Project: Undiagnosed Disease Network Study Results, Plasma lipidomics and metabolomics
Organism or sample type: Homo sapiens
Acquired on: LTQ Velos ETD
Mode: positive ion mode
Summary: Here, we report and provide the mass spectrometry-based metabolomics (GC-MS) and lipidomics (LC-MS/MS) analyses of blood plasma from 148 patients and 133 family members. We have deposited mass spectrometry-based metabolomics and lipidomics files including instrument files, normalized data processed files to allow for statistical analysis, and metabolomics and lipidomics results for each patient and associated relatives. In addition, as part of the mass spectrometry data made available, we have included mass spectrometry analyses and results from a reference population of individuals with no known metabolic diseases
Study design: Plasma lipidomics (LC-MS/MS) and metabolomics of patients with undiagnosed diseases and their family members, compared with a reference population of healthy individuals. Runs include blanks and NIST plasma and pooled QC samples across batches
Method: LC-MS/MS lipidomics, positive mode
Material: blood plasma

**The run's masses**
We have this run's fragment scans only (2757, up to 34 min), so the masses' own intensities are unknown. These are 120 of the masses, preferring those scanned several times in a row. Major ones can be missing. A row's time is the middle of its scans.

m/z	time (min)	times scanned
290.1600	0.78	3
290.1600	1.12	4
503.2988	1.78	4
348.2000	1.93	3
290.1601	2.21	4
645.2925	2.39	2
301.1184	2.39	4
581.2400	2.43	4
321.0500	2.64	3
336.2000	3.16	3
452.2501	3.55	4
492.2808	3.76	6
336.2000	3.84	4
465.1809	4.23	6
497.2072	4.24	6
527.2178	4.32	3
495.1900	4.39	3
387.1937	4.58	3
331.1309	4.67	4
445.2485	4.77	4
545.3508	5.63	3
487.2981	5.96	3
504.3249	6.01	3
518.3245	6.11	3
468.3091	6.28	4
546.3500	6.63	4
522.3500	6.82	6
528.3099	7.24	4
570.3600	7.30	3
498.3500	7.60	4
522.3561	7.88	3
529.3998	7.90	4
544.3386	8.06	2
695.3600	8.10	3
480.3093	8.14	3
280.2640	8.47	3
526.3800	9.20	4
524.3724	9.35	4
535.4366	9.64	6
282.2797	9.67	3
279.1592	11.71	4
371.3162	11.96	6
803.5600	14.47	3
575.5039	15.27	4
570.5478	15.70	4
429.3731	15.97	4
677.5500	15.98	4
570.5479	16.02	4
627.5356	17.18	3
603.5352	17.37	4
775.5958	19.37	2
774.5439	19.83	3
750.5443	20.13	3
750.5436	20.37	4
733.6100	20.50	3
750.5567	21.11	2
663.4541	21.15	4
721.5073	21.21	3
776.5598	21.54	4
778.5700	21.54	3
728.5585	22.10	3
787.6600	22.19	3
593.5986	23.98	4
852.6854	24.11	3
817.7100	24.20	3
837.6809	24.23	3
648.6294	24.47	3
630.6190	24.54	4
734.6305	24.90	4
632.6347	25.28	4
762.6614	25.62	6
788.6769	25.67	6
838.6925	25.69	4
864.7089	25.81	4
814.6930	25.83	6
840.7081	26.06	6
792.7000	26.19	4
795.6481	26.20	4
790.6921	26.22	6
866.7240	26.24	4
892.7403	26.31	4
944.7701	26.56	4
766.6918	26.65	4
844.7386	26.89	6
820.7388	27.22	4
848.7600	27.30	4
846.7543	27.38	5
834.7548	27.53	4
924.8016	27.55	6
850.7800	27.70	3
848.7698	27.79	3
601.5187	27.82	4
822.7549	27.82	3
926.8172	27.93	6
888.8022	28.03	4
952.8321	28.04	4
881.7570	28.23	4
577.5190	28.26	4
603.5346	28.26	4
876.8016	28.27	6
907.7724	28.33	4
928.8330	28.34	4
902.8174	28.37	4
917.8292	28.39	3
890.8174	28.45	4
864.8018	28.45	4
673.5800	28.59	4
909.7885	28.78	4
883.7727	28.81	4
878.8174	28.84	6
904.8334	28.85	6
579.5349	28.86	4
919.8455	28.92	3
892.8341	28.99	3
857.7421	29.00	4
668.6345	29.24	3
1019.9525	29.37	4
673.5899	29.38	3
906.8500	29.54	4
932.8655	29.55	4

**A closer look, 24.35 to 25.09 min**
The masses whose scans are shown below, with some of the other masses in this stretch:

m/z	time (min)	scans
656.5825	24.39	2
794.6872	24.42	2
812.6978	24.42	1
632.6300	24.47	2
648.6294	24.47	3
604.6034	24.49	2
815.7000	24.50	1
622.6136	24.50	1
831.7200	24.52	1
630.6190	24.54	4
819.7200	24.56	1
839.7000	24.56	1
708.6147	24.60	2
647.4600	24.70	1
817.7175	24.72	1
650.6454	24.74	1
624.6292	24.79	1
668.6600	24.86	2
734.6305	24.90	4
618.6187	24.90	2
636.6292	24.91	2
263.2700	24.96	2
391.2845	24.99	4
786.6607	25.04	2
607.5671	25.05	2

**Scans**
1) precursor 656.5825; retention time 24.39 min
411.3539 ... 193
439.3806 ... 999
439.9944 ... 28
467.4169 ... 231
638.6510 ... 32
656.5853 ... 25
Lipid: TG 36:0 (C39H74O6, [M+NH4]+).
Peaks:
- m/z 439.3806 C27H51O4+
- m/z 656.5853 C39H78NO6+ (precursor)

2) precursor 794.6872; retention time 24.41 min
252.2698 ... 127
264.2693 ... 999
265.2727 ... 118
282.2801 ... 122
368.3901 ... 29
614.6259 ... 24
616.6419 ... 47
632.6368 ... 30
Likely formula C48H93NO8 ([M+H-H2O]+, ion C48H92NO7+). (p = 0.99). Likely class: Sphingolipids.
Peaks:
- m/z 252.2698 C17H34N+
- m/z 264.2693 C18H34N+
- m/z 282.2801 C18H36NO+
- m/z 616.6419 C42H82NO+

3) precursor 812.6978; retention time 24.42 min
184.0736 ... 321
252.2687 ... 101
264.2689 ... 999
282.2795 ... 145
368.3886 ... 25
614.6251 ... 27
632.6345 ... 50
Level 3: HexCer 18:1;O2/24:0 | C48H93NO8 | [M+H]+.
Peaks:
- m/z 252.2687 C17H34N+
- m/z 264.2689 C18H34N+
- m/z 282.2795 C18H36NO+
- m/z 632.6345 C42H82NO2+

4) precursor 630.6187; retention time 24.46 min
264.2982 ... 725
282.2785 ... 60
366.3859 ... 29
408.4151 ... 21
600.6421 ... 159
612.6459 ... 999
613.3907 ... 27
The ion is C42H80NO2+. A better scan would help confirm this. Much of the strong signal is not assigned to this ion.

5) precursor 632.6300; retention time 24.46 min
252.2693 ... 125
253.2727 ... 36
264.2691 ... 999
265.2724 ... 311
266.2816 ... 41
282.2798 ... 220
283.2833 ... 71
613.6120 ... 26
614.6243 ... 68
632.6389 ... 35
Reads as inorganic or metal-containing ion. A better scan would help confirm this. (p = 0.76)

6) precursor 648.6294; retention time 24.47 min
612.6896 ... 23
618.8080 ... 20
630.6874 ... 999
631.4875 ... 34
The ion is C42H82NO3+. A better scan would help confirm this. Much of the strong signal is not assigned to this ion.

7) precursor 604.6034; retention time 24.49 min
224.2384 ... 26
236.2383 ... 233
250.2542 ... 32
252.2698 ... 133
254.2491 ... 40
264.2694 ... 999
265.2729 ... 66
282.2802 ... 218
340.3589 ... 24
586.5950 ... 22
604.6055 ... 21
The fragments point to ceramide: Cer 18:1;O2/22:0, C40H79NO3, [M+H-H2O]+.
Peaks:
- m/z 236.2383 C16H30N+
- m/z 252.2698 C17H34N+
- m/z 254.2491 C16H32NO+
- m/z 264.2694 C18H34N+
- m/z 282.2802 C18H36NO+
- m/z 604.6055 C40H78NO2+ (precursor)

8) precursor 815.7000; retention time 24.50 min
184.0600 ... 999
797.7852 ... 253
Tentative composition C47H96N2O6P+.

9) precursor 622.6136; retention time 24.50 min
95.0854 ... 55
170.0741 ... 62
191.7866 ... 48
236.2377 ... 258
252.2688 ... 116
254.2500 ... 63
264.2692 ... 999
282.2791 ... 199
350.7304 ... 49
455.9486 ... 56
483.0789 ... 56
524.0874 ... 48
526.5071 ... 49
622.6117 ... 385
Appears at about the same time as scan 7, and together they fit one molecule, C40H79NO3, as [M+H-H2O]+ there and [M+H]+ here. Fragments are those of a ceramide. Mass fits Cer 18:1;O2/22:0, C40H79NO3, as [M+H]+.
Peaks:
- m/z 95.0854 C7H11+
- m/z 236.2377 C16H30N+
- m/z 252.2688 C17H34N+
- m/z 264.2692 C18H34N+
- m/z 282.2791 C18H36NO+
- m/z 622.6117 C40H80NO3+ (precursor)

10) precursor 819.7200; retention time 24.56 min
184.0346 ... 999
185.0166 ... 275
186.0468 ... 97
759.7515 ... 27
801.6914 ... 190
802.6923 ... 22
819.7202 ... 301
Tentative composition C47H98N2O6P+. The selected precursor is its M+2 isotope peak.

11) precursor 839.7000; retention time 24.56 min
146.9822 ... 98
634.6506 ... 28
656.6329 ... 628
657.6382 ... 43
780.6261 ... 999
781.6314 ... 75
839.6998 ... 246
Likely formula C47H97N2O6P ([M+Na]+, ion C47H97N2NaO6P+). (p = 0.75). Likely class: Sphingolipids.
Peaks:
- m/z 146.9822 C2H5NaO4P+
- m/z 780.6261 C44H88NNaO6P+
- m/z 839.6998 C47H97N2NaO6P+ (precursor)

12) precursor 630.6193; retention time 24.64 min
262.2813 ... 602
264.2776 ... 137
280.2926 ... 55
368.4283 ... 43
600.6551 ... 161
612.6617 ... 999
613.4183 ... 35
Tentative composition C42H80NO2+. A better scan would help confirm this. Much of the strong signal is not assigned to this ion.

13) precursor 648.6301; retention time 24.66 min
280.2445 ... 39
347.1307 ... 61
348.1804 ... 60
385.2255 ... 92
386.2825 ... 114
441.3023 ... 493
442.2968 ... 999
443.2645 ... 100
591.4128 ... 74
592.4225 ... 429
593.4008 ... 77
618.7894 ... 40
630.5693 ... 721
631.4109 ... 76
The ion is C42H82NO3+. A better scan would help confirm this.

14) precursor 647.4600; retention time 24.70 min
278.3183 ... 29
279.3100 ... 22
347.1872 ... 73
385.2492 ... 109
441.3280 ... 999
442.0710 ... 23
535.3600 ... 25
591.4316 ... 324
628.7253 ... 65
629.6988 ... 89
Tentatively Irgafos 168, CC(C)(C)c1ccc(OP(Oc2ccc(C(C)(C)C)cc2C(C)(C)C)Oc2ccc(C(C)(C)C)cc2C(C)(C)C)c(C(C)(C)C)c1 (C42H63O3P, [M+H]+). (p = 0.57). Likely class: Benzene and substituted derivatives. A better scan would help confirm this.
Possible structures for C42H63O3P [M+H]+ (probability):
- Irgafos 168, CC(C)(C)c1ccc(OP(Oc2ccc(C(C)(C)C)cc2C(C)(C)C)Oc2ccc(C(C)(C)C)cc2C(C)(C)C)c(C(C)(C)C)c1 0.57
- tris(2,4-dibutylphenyl) phosphite, CCCCc1ccc(OP(Oc2ccc(CCCC)cc2CCCC)Oc2ccc(CCCC)cc2CCCC)c(CCCC)c1 0.04
- tris(2,5-dibutylphenyl) phosphite, CCCCc1ccc(CCCC)c(OP(Oc2cc(CCCC)ccc2CCCC)Oc2cc(CCCC)ccc2CCCC)c1 0.04
- something else 0.35

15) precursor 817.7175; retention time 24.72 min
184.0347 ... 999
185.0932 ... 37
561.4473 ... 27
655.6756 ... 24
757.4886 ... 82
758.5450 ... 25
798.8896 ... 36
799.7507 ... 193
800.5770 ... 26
The ion is C47H98N2O6P+. A better scan would help confirm this. Much of the strong signal is not assigned to this ion.

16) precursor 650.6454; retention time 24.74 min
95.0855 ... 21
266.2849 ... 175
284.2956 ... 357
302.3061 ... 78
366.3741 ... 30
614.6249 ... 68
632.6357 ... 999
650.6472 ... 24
A weak lead: Cer 42:1;O2, C42H83NO3, [M+H]+. (p = 0.67).
Peaks:
- m/z 266.2849 C18H36N+
- m/z 284.2956 C18H38NO+
- m/z 302.3061 C18H40NO2+
- m/z 614.6249 C42H80NO+
- m/z 632.6357 C42H82NO2+
- m/z 650.6472 C42H84NO3+ (precursor)

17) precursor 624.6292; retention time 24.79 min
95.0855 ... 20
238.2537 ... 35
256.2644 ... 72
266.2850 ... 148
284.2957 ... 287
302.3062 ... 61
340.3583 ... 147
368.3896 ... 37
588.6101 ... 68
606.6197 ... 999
C40H81NO3, seen as [M+H]+: Cer 40:0;O2. Sum composition; the individual chains are not resolved.
Peaks:
- m/z 95.0855 C7H11+
- m/z 238.2537 C16H32N+
- m/z 256.2644 C16H34NO+
- m/z 266.2850 C18H36N+
- m/z 284.2957 C18H38NO+
- m/z 302.3062 C18H40NO2+
- m/z 340.3583 C22H46NO+
- m/z 368.3896 C24H50NO+
- m/z 588.6101 C40H78NO+
- m/z 606.6197 C40H80NO2+

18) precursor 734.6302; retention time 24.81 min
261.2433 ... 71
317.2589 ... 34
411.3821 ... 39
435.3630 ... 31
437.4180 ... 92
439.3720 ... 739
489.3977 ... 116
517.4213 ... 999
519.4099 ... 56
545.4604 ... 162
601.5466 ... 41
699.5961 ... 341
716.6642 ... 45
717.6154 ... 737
The ion is C45H84NO6+.

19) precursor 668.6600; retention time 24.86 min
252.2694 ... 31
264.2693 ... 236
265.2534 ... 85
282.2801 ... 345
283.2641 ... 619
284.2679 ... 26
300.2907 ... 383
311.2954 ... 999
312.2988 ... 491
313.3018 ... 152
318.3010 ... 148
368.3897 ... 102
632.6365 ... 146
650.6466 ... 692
Likely the lipid Cer 42:0;O3 (C42H85NO4, [M+H]+). (p = 0.75).
Peaks:
- m/z 264.2693 C18H34N+
- m/z 265.2534 C18H33O+
- m/z 282.2801 C18H36NO+
- m/z 283.2641 C18H35O2+
- m/z 300.2907 C18H38NO2+
- m/z 311.2954 C20H39O2+
- m/z 318.3010 C18H40NO3+
- m/z 368.3897 C24H50NO+
- m/z 632.6365 C42H82NO2+
- m/z 650.6466 C42H84NO3+

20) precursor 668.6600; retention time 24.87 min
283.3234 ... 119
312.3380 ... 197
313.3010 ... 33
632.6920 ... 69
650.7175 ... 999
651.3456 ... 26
Reads as inorganic or metal-containing ion. A better scan would help confirm this. (p = 0.74)

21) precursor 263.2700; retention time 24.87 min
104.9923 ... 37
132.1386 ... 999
Tentative composition C14H35N2O2+. (p = 0.74).
Peaks:
- m/z 132.1386 C7H18NO+

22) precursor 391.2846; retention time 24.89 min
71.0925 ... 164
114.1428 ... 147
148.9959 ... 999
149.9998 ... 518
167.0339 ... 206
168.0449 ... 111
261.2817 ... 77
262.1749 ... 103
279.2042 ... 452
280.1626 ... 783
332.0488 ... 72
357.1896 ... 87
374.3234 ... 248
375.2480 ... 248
Tentative composition C24H39O4+. Much of the strong signal is not assigned to this ion.

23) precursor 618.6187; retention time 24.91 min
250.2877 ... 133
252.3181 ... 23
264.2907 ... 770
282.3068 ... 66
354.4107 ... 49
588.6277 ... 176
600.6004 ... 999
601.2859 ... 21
Tentative composition C41H80NO2+. A better scan would help confirm this. Much of the strong signal is not assigned to this ion.

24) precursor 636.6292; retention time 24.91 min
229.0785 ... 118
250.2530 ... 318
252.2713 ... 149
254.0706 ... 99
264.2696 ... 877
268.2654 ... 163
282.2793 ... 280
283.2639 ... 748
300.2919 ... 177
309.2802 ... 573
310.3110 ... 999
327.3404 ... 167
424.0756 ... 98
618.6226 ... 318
Cer 41:1;O2, C41H81NO3, [M+H]+; ceramide by its class-specific fragments.
Peaks:
- m/z 250.2530 C17H32N+
- m/z 264.2696 C18H34N+
- m/z 282.2793 C18H36NO+
- m/z 283.2639 C18H35O2+
- m/z 309.2802 C20H37O2+
- m/z 310.3110 C20H40NO+

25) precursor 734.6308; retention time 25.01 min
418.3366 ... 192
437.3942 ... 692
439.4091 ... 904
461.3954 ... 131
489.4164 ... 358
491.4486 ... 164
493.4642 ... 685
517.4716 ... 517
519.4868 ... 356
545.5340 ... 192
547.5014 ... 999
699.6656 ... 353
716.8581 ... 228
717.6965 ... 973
The ion is C45H84NO6+. A better scan would help confirm this. Much of the strong signal is not assigned to this ion.

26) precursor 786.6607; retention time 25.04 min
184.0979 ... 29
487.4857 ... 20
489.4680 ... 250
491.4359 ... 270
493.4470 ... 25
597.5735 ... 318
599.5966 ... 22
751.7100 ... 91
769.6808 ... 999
The ion is C49H88NO6+. A better scan would help confirm this. Much of the strong signal is not assigned to this ion.

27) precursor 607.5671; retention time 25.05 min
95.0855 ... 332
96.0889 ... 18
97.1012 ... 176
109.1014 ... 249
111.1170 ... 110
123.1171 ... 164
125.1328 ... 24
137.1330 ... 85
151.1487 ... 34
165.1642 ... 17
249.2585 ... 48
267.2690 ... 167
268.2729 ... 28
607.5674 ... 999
The ion is C39H75O4+. (p = 1.00). Likely class: Glycerolipids.
Peaks:
- m/z 95.0855 C7H11+
- m/z 97.1012 C7H13+
- m/z 109.1014 C8H13+
- m/z 111.1170 C8H15+
- m/z 123.1171 C9H15+
- m/z 125.1328 C9H17+
- m/z 137.1330 C10H17+
- m/z 151.1487 C11H19+
- m/z 165.1642 C12H21+
- m/z 249.2585 C18H33+
- m/z 267.2690 C18H35O+
- m/z 607.5674 C39H75O4+ (precursor)

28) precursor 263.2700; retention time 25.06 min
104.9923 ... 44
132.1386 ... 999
Tentative composition C14H35N2O2+. (p = 0.74).
Peaks:
- m/z 132.1386 C7H18NO+

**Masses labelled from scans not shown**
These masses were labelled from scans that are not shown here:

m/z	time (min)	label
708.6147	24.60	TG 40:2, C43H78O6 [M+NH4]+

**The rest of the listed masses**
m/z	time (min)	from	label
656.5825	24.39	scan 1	TG 36:0, C39H74O6 [M+NH4]+
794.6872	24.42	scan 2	probably C48H93NO8 [M+H-H2O]+
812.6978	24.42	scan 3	HexCer 18:1;O2/24:0, C48H93NO8 [M+H]+
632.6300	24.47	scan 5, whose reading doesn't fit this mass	unlabelled
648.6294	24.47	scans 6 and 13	probably C42H82NO3+ (the spectrum may be mixed)
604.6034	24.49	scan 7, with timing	probably [M+H-H2O]+ of the molecule that gives 622.6136 (Cer 18:1;O2/22:0)
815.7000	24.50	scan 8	tentatively C47H96N2O6P+
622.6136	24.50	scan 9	Cer 18:1;O2/22:0, C40H79NO3 [M+H]+
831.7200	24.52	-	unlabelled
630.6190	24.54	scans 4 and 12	probably C42H80NO2+ (the spectrum may be mixed)
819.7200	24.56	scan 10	perhaps an isotope peak of C47H98N2O6P+
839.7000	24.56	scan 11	probably C47H97N2O6P [M+Na]+
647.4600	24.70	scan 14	tentatively Irgafos 168, C42H63O3P [M+H]+, usually a lab contaminant
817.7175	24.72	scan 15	probably C47H98N2O6P+ (the spectrum may be mixed)
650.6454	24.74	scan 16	tentatively Cer 42:1;O2, C42H83NO3 [M+H]+
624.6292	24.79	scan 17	putatively Cer 40:0;O2, C40H81NO3 [M+H]+
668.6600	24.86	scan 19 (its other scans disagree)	likely Cer 42:0;O3, C42H85NO4 [M+H]+
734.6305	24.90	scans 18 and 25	probably C45H84NO6+
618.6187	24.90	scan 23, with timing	probably [M+H-H2O]+ of the molecule that gives 636.6292 (Cer 41:1;O2)
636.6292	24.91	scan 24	Cer 41:1;O2, C41H81NO3 [M+H]+
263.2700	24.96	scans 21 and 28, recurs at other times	tentatively C14H35N2O2+ (perhaps background, or a peak's tail)
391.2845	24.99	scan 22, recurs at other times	tentatively C24H39O4+ (the spectrum may be mixed) (perhaps background, or a peak's tail)
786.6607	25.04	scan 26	probably C49H88NO6+ (the spectrum may be mixed)
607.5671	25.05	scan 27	C39H75O4+

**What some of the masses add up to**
- At 24.50 min, 2 masses probably come from one molecule, Cer 18:1;O2/22:0 (C40H79NO3): 622.6136 [M+H]+ and 604.6034 [M+H-H2O]+.
- At 24.91 min, 2 masses probably come from one molecule, Cer 41:1;O2 (C41H81NO3): 636.6292 [M+H]+ and 618.6187 [M+H-H2O]+.